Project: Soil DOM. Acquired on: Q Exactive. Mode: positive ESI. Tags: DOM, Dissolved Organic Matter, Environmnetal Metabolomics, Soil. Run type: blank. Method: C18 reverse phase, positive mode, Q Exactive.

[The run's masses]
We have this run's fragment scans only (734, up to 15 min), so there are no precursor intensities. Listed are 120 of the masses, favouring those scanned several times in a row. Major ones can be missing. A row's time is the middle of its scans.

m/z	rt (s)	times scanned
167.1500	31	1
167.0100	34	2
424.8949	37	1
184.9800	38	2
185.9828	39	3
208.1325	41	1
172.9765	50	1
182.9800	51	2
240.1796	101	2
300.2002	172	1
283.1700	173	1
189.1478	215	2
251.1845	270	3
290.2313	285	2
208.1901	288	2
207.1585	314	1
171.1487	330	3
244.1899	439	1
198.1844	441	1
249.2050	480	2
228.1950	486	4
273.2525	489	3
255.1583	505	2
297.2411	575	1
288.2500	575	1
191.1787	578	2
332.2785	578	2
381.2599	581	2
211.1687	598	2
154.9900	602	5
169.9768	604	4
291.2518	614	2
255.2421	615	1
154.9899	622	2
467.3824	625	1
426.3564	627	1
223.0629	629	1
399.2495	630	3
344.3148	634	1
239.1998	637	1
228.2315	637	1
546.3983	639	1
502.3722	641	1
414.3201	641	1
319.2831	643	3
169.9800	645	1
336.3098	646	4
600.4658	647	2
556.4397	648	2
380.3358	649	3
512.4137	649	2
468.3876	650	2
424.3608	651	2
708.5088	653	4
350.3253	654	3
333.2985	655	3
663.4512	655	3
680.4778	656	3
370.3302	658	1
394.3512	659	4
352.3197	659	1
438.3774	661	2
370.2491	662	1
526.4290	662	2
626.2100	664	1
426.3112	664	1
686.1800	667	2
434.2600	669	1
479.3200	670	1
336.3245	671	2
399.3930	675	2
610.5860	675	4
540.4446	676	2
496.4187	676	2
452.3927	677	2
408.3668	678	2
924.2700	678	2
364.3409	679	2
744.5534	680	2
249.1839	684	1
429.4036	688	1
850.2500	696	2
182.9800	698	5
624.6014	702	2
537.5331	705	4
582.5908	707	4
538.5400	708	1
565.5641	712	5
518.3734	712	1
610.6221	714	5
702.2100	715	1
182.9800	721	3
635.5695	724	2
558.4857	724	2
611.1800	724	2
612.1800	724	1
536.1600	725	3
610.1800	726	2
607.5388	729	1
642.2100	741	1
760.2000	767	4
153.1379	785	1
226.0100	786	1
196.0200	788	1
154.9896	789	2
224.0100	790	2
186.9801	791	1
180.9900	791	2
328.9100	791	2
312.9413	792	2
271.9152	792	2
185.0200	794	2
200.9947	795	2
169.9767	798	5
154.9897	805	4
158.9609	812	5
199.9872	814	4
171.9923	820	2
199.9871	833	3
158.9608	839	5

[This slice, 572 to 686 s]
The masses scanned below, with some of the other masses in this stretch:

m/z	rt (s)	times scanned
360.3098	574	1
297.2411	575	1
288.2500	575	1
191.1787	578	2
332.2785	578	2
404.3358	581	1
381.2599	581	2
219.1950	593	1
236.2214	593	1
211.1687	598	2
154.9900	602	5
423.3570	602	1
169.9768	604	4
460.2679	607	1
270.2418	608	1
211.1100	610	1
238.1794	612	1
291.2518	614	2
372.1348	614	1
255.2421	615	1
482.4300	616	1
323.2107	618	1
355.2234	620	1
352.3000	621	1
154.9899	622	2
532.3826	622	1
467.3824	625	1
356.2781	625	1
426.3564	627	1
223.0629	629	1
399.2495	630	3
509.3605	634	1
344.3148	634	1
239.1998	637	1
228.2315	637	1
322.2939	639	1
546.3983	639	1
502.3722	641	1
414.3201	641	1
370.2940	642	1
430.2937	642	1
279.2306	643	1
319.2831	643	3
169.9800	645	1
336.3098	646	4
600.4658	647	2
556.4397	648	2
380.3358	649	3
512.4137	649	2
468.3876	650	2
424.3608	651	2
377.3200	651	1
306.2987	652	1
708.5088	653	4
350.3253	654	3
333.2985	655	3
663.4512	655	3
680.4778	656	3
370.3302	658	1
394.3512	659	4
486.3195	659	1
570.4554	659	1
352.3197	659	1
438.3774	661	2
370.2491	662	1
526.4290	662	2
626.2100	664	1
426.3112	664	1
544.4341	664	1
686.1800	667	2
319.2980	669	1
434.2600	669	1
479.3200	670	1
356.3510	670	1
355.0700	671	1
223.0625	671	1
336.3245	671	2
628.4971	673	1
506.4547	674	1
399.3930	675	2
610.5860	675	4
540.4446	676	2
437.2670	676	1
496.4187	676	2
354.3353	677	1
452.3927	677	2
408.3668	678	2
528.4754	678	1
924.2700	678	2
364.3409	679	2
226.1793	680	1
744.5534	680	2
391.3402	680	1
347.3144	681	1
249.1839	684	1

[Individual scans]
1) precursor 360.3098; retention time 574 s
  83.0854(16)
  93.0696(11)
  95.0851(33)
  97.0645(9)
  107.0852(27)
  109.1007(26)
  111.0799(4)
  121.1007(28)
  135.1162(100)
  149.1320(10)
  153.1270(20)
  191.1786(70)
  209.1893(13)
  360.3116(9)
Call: Ion formula probably C20H42NO4+. Estimated probability 0.58.
Candidates for C20H38O4 [M+NH4]+, with the chance of each: 3-hexanoyloxytetradecanoic acid, CCCCCCCCCCCC(CC(=O)O)OC(=O)CCCCC 6% | 8-hexanoyloxytetradecanoic acid, CCCCCCC(CCCCCCC(=O)O)OC(=O)CCCCC 4% | something else 90%

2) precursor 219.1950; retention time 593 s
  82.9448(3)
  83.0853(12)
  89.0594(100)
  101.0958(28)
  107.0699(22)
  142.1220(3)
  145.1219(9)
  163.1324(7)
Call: Ion formula C12H27O3+; adduct and structure open. Estimated probability 1.00. Class: Organooxygen compounds.

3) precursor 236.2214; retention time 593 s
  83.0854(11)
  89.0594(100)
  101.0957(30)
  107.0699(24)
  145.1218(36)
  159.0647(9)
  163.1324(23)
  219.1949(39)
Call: Neutral losses: NH3 to 219.1949. Likely 1-[2-(2-butoxyethoxy)ethoxy]butane, CCCCOCCOCCOCCCC (C12H26O3, [M+NH4]+). Estimated probability 0.80. Class: Organooxygen compounds.
Candidates for C12H26O3 [M+NH4]+, with the chance of each: 1-[2-(2-butoxyethoxy)ethoxy]butane, CCCCOCCOCCOCCCC 80% | something else 20%

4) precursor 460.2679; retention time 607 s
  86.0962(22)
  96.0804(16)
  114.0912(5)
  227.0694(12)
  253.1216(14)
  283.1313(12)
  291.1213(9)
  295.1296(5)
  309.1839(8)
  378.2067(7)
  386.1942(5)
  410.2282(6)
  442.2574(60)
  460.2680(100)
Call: Ion formula C26H38NO6+; adduct and structure open. Estimated probability 0.91.

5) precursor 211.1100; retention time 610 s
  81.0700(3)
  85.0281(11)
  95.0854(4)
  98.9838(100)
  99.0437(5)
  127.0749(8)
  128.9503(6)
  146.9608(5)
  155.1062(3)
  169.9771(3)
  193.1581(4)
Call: Likely formula C8H19O4P ([M+H]+, ion C8H20O4P+). Estimated probability 0.93. Class: Organic phosphoric acids and derivatives.
Candidates for C8H19O4P [M+H]+, with the chance of each: Di-n-butyl phosphate, CCCCOP(=O)(O)OCCCC 28% | Octyl dihydrogen phosphate, CCCCCCCCOP(=O)(O)O 3% | something else 69%

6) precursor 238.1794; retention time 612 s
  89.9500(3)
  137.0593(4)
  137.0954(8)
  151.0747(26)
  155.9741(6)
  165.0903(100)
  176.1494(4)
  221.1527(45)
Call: Ion formula C14H24NO2+; adduct and structure open. Estimated probability 1.00.

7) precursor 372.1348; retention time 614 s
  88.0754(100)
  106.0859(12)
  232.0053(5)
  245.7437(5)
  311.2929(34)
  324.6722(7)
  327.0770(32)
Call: Neutral losses: C2H7N to 327.0770.

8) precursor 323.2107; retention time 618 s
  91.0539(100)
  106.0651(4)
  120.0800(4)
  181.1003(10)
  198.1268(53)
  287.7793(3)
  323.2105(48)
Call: Likely formula C21H26N2O ([M+H]+, ion C21H27N2O+). Estimated probability 0.98. Class: Benzene and substituted derivatives.
Candidates for C21H26N2O [M+H]+, with the chance of each: 3-Cyclohexyl-1,1-dibenzylurea, O=C(NC1CCCCC1)N(Cc1ccccc1)Cc1ccccc1 35% | something else 65%

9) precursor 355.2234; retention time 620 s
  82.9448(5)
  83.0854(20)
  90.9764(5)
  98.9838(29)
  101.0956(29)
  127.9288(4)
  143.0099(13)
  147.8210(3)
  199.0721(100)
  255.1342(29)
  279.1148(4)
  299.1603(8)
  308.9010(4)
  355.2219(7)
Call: Likely formula C16H35O6P ([M+H]+, ion C16H36O6P+). Estimated probability 0.97. Class: Organic phosphoric acids and derivatives.
Candidates for C16H35O6P [M+H]+, with the chance of each: CCCCOCCOP(=O)(OCCCC)OCCOCCCC (in silico) 22% | something else 78%

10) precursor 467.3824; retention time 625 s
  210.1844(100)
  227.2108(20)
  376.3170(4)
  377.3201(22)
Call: Ion formula C27H51N2O4+; adduct and structure open. Estimated probability 0.98.

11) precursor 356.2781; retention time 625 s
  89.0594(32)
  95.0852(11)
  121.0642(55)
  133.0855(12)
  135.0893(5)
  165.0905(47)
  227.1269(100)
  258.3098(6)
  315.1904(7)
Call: Ion formula C20H38NO4+; adduct and structure open. Estimated probability 1.00.

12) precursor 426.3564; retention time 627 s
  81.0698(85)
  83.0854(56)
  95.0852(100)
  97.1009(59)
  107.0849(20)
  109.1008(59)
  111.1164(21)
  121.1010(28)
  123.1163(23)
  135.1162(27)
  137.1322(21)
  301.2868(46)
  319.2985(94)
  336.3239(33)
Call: Ion formula C25H48NO4+; adduct and structure open. Estimated probability 0.99.

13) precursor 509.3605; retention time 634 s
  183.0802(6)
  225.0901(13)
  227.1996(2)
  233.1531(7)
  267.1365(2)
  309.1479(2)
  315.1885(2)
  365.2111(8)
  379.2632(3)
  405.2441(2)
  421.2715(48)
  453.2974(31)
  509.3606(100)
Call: Best formula C33H48O4 as [M+H]+; not identified further.

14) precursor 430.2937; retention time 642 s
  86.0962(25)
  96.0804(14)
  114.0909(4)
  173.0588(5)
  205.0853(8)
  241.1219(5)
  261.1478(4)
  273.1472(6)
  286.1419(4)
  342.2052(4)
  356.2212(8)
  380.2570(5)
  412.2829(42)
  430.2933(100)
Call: Ion formula C26H40NO4+; adduct and structure open. Estimated probability 0.99.

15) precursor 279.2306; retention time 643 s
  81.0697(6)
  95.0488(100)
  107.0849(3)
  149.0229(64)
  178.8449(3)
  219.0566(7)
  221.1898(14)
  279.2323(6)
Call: Ion formula C18H31O2+; adduct and structure open. Estimated probability 0.92.

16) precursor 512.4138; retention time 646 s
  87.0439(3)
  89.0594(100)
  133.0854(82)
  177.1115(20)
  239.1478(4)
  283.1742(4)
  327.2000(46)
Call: Likely formula C26H54O8 ([M+NH4]+, ion C26H58NO8+). Estimated probability 0.96. Class: Organooxygen compounds.

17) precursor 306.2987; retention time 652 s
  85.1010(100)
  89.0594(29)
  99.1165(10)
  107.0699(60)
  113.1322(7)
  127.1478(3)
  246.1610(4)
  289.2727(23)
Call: Likely formula C17H36O3 ([M+NH4]+, ion C17H40NO3+). Estimated probability 0.94. Class: Organooxygen compounds.
Candidates for C17H36O3 [M+NH4]+, with the chance of each: 2-(2-tridecoxyethoxy)ethanol, CCCCCCCCCCCCCOCCOCCO 16% | 2-[2-(11-methyldodecoxy)ethoxy]ethanol, CC(C)CCCCCCCCCCOCCOCCO 8% | CCC(C)CCCCCCCCCOCCOCCO (in silico) 3% | something else 73%

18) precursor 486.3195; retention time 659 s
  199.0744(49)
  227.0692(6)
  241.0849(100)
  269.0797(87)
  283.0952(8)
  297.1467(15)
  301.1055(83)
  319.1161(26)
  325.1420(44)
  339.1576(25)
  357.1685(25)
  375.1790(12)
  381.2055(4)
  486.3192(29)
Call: Ion formula probably C29H44NO5+. Estimated probability 0.79.

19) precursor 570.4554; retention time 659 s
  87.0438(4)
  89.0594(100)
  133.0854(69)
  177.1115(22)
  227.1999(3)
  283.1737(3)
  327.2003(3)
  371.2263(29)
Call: Likely formula C29H60O9 ([M+NH4]+, ion C29H64NO9+). Estimated probability 0.96. Class: Organooxygen compounds.
Candidates for C29H60O9 [M+NH4]+, with the chance of each: CCCCCCCCCCCC(C)OCCOCCOCCOCCOCCOCCOCCOCCO 26% | CCCCCCCCCCCCCOCCOCCOCCOCCOCCOCCOCCOCCO 14% | CCCCCCCCCCC(CC)OCCOCCOCCOCCOCCOCCOCCOCCO (in silico) 4% | CCCCCCC(CCCCCC)OCCOCCOCCOCCOCCOCCOCCOCCO (in silico) 3% | something else 53%

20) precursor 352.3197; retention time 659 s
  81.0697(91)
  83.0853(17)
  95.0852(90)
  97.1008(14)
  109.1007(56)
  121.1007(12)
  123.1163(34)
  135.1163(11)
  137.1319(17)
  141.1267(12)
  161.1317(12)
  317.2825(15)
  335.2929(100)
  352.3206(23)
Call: Ion formula C22H42NO2+; adduct and structure open. Estimated probability 1.00.

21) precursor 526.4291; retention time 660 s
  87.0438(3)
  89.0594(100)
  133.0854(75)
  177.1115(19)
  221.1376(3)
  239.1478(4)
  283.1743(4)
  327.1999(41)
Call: Likely formula C27H56O8 ([M+NH4]+, ion C27H60NO8+). Estimated probability 0.99. Class: Organooxygen compounds.
Candidates for C27H56O8 [M+NH4]+, with the chance of each: CCCCCCCCCCCCCOCCOCCOCCOCCOCCOCCOCCO 19% | CCCCCCCCCCCC(C)OCCOCCOCCOCCOCCOCCOCCO (in silico) 10% | something else 71%

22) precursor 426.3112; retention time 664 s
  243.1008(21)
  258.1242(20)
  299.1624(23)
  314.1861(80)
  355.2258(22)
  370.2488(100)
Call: Neutral losses: C4H8 to 370.2488. Tentative formulas, best first: C24H45NO3P+, score 0.09.

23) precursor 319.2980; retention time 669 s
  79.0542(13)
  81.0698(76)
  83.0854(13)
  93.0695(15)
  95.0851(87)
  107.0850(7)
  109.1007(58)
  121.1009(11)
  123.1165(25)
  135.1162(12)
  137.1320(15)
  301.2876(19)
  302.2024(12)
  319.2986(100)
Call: Ion formula C22H39O+; adduct and structure open. Estimated probability 1.00. Class: Fatty Acyls.

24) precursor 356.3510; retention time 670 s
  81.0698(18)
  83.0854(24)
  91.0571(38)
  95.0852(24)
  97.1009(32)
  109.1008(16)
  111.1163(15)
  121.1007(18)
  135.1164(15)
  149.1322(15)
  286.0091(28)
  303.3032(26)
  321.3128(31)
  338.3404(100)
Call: Likely formula C22H45NO2 ([M+H]+, ion C22H46NO2+). Estimated probability 0.92. Class: Fatty Acyls.

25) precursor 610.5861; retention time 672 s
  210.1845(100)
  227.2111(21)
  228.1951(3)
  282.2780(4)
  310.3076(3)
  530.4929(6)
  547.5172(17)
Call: Tentative formulas, best first: C37H76N3O3+, score 0.54. The first would be C37H75N3O3 as [M+H]+.

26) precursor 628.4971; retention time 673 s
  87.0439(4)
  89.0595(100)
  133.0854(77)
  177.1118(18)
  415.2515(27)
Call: Tentatively CCCCCCCCCCCCCCOCCOCCOCCOCCOCCOCCOCCOCCOCCO or a related isomer (C32H66O10, [M+NH4]+). Estimated probability 0.66. Class: Organooxygen compounds.

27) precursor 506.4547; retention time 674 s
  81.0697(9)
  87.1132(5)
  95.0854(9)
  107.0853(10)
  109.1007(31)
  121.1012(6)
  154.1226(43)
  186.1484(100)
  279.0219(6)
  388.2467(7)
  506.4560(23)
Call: Ion formula C32H60NO3+; adduct and structure open. Estimated probability 0.99.

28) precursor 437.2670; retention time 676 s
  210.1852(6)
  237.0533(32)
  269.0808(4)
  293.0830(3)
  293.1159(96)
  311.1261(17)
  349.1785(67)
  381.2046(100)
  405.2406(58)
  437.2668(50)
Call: Neutral losses: CH4O to 405.2406, C4H8 to 381.2046. Ion formula probably C28H37O4+. Estimated probability 0.61.

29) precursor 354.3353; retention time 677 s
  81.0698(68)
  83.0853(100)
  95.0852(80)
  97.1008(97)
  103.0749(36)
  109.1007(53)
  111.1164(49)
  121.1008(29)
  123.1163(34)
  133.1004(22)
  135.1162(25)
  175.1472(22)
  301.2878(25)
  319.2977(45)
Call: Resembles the [M+H]+ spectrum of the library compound (NCCCCCCCCCCCCCCCC(=O)C1CCCCC1, m/z 338.3417); the precursor differs by +O. Formula C22H43NO2, [M+H]+. The formula is firmer than the structure.

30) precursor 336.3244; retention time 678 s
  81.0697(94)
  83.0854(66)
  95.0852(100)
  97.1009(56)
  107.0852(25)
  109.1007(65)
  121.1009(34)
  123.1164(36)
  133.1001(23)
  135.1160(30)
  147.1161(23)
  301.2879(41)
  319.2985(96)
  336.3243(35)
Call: Ion formula C22H42NO+; adduct and structure open. Estimated probability 0.99.

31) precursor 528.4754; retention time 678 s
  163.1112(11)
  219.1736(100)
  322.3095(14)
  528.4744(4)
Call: Ion formula probably C35H62NO2+. Estimated probability 0.87.
Candidates for C35H61NO2 [M+H]+, with the chance of each: CCCCCCCCC=CCCCCCCCCNC(=O)CCc1cc(C(C)(C)C)c(O)c(C(C)(C)C)c1 16% | something else 84%

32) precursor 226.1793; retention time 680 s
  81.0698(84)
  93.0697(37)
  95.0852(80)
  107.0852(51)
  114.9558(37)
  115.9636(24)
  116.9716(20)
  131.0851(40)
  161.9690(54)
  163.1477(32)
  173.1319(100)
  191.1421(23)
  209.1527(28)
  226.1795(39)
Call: Ion formula probably C13H24NO2+. Estimated probability 0.88.

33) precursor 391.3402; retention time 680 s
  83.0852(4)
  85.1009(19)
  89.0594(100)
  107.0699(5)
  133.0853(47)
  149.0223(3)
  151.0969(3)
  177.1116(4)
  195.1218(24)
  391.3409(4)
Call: Ion formula C22H47O5+; adduct and structure open. Estimated probability 1.00. Class: Organooxygen compounds.

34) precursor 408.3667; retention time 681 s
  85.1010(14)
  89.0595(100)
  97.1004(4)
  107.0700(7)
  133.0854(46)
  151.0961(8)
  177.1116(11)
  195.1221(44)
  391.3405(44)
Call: Neutral losses: NH3 to 391.3405. Tentatively 2-[2-[2-(2-tetradecoxyethoxy)ethoxy]ethoxy]ethanol, CCCCCCCCCCCCCCOCCOCCOCCOCCO or a related isomer (C22H46O5, [M+NH4]+). Estimated probability 0.69. Class: Organooxygen compounds.

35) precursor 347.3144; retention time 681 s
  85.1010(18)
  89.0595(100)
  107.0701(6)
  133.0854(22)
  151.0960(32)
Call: Ion formula C20H43O4+; adduct and structure open. Estimated probability 1.00. Class: Organooxygen compounds.

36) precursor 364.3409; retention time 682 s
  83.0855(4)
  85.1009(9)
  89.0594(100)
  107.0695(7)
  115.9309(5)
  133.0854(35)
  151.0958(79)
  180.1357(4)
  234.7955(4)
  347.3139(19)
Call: Neutral losses: NH3 to 347.3139. Tentatively 2-[2-(2-tetradecoxyethoxy)ethoxy]ethanol, CCCCCCCCCCCCCCOCCOCCOCCO or a related isomer (C20H42O4, [M+NH4]+). Estimated probability 0.61. Class: Organooxygen compounds.

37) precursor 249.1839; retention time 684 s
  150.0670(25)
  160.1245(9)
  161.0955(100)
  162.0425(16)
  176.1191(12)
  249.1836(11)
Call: Ion formula C16H25O2+; adduct and structure open. May be an in-source fragment. Estimated probability 0.96.

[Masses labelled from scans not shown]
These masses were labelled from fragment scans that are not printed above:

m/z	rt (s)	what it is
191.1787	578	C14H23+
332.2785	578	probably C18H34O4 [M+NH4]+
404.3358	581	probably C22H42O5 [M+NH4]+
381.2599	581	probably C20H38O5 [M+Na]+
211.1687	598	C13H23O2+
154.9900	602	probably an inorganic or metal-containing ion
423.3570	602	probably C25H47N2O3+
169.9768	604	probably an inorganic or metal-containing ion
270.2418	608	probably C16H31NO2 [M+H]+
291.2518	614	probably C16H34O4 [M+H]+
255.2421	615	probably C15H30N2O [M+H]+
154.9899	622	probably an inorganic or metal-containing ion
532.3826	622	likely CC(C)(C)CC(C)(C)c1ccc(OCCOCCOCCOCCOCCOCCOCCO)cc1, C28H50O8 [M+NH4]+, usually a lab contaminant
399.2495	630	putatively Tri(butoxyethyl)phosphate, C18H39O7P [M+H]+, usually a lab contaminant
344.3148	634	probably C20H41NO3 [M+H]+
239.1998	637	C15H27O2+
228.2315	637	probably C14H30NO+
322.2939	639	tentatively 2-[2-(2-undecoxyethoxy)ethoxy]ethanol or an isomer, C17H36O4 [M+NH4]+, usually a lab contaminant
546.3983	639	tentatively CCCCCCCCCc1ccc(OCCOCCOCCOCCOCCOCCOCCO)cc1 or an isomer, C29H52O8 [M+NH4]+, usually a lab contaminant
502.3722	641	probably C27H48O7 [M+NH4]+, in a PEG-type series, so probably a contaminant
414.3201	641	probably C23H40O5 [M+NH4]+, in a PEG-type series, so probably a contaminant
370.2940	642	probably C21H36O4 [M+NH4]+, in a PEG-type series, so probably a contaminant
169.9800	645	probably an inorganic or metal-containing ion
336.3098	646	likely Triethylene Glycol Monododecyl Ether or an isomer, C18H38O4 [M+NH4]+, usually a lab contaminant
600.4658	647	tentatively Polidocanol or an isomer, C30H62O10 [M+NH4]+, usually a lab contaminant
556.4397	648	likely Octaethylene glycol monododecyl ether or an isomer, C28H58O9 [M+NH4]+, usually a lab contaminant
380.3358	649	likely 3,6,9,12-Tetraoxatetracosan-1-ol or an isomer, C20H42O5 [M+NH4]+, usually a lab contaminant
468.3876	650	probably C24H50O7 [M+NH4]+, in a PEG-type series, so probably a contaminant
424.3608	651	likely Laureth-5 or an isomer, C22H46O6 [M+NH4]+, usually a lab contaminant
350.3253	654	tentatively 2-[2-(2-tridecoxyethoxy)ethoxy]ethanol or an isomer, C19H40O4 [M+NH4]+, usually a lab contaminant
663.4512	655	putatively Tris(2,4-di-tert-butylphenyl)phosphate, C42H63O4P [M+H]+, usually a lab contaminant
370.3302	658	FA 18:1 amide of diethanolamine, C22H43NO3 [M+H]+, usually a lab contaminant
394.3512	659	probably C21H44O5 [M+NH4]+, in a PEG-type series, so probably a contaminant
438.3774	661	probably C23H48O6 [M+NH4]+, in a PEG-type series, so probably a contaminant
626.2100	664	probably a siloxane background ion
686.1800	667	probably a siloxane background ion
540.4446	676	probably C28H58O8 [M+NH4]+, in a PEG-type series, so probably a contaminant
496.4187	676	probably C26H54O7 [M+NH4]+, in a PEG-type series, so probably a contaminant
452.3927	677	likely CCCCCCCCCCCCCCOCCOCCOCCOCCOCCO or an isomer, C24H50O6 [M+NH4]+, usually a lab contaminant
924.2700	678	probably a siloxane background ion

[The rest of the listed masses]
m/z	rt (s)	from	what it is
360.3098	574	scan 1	tentatively C20H42NO4+
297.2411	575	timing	probably [M+H-H2O]+ of the molecule that gives 332.2785 (C18H34O4)
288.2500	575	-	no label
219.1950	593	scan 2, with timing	probably [M+H]+ of the molecule that gives 236.2214 (likely 1-[2-(2-butoxyethoxy)ethoxy]butane), usually a lab contaminant
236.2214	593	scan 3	likely 1-[2-(2-butoxyethoxy)ethoxy]butane, C12H26O3 [M+NH4]+, usually a lab contaminant
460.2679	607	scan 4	C26H38NO6+
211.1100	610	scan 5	probably C8H19O4P [M+H]+
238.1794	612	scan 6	C14H24NO2+
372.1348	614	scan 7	no label
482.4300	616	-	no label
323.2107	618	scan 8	probably C21H26N2O [M+H]+
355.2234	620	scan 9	probably C16H35O6P [M+H]+
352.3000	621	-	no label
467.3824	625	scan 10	C27H51N2O4+
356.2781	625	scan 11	C20H38NO4+
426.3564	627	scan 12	C25H48NO4+
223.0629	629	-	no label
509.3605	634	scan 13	probably C33H48O4 [M+H]+
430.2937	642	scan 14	C26H40NO4+
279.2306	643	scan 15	C18H31O2+
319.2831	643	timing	probably [M+H]+ of the molecule that gives 336.3098 (likely Triethylene Glycol Monododecyl Ether or an isomer), usually a lab contaminant
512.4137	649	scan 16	probably C26H54O8 [M+NH4]+, in a PEG-type series, so probably a contaminant
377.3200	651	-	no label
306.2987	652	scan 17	probably C17H36O3 [M+NH4]+, in a PEG-type series, so probably a contaminant
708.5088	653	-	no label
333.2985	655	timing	probably [M+H]+ of the molecule that gives 350.3253 (tentatively 2-[2-(2-tridecoxyethoxy)ethoxy]ethanol or an isomer), usually a lab contaminant
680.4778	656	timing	probably [M+NH4]+ of the molecule that gives 663.4512 (putatively Tris(2,4-di-tert-butylphenyl)phosphate), usually a lab contaminant
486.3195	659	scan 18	tentatively C29H44NO5+
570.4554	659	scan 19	probably C29H60O9 [M+NH4]+, in a PEG-type series, so probably a contaminant
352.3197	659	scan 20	C22H42NO2+
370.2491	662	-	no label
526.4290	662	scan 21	probably C27H56O8 [M+NH4]+, in a PEG-type series, so probably a contaminant
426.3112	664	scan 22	no label
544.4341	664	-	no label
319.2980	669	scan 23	C22H39O+
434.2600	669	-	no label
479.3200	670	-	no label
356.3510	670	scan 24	probably C22H45NO2 [M+H]+
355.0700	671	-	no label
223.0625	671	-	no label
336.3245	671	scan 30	C22H42NO+
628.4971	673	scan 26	tentatively CCCCCCCCCCCCCCOCCOCCOCCOCCOCCOCCOCCOCCOCCO or an isomer, C32H66O10 [M+NH4]+, usually a lab contaminant
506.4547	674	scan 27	C32H60NO3+
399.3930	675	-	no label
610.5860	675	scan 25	no label
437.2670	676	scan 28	tentatively C28H37O4+
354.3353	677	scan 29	probably C22H43NO2 [M+H]+
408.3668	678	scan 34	tentatively 2-[2-[2-(2-tetradecoxyethoxy)ethoxy]ethoxy]ethanol or an isomer, C22H46O5 [M+NH4]+, usually a lab contaminant
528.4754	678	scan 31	tentatively C35H62NO2+
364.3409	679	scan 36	tentatively 2-[2-(2-tetradecoxyethoxy)ethoxy]ethanol or an isomer, C20H42O4 [M+NH4]+, usually a lab contaminant
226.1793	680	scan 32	tentatively C13H24NO2+
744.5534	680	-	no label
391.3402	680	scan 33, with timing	probably [M+H]+ of the molecule that gives 408.3668 (C22H46O5), usually a lab contaminant
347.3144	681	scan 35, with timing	probably [M+H]+ of the molecule that gives 364.3409 (tentatively 2-[2-(2-tetradecoxyethoxy)ethoxy]ethanol or an isomer), usually a lab contaminant
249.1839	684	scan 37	C16H25O2+

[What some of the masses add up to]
- At 578 s, 2 masses probably come from one molecule, C18H34O4: 332.2785 [M+NH4]+ and 297.2411 [M+H-H2O]+.
- At 593 s, 2 masses probably come from one molecule, likely 1-[2-(2-butoxyethoxy)ethoxy]butane (C12H26O3), usually a lab contaminant: 236.2214 [M+NH4]+ and 219.1950 [M+H]+.
- At 646 s, 2 masses probably come from one molecule, likely Triethylene Glycol Monododecyl Ether or an isomer (C18H38O4), usually a lab contaminant: 336.3098 [M+NH4]+ and 319.2831 [M+H]+.
- At 654 s, 2 masses probably come from one molecule, tentatively 2-[2-(2-tridecoxyethoxy)ethoxy]ethanol or an isomer (C19H40O4), usually a lab contaminant: 350.3253 [M+NH4]+ and 333.2985 [M+H]+.
- At 655 s, 2 masses probably come from one molecule, putatively Tris(2,4-di-tert-butylphenyl)phosphate (C42H63O4P), usually a lab contaminant: 663.4512 [M+H]+ and 680.4778 [M+NH4]+.
- At 678 s, 2 masses probably come from one molecule, tentatively 2-[2-[2-(2-tetradecoxyethoxy)ethoxy]ethoxy]ethanol or an isomer (C22H46O5), usually a lab contaminant: 408.3668 [M+NH4]+ and 391.3402 [M+H]+.
- At 679 s, 2 masses probably come from one molecule, tentatively 2-[2-(2-tetradecoxyethoxy)ethoxy]ethanol or an isomer (C20H42O4), usually a lab contaminant: 364.3409 [M+NH4]+ and 347.3144 [M+H]+.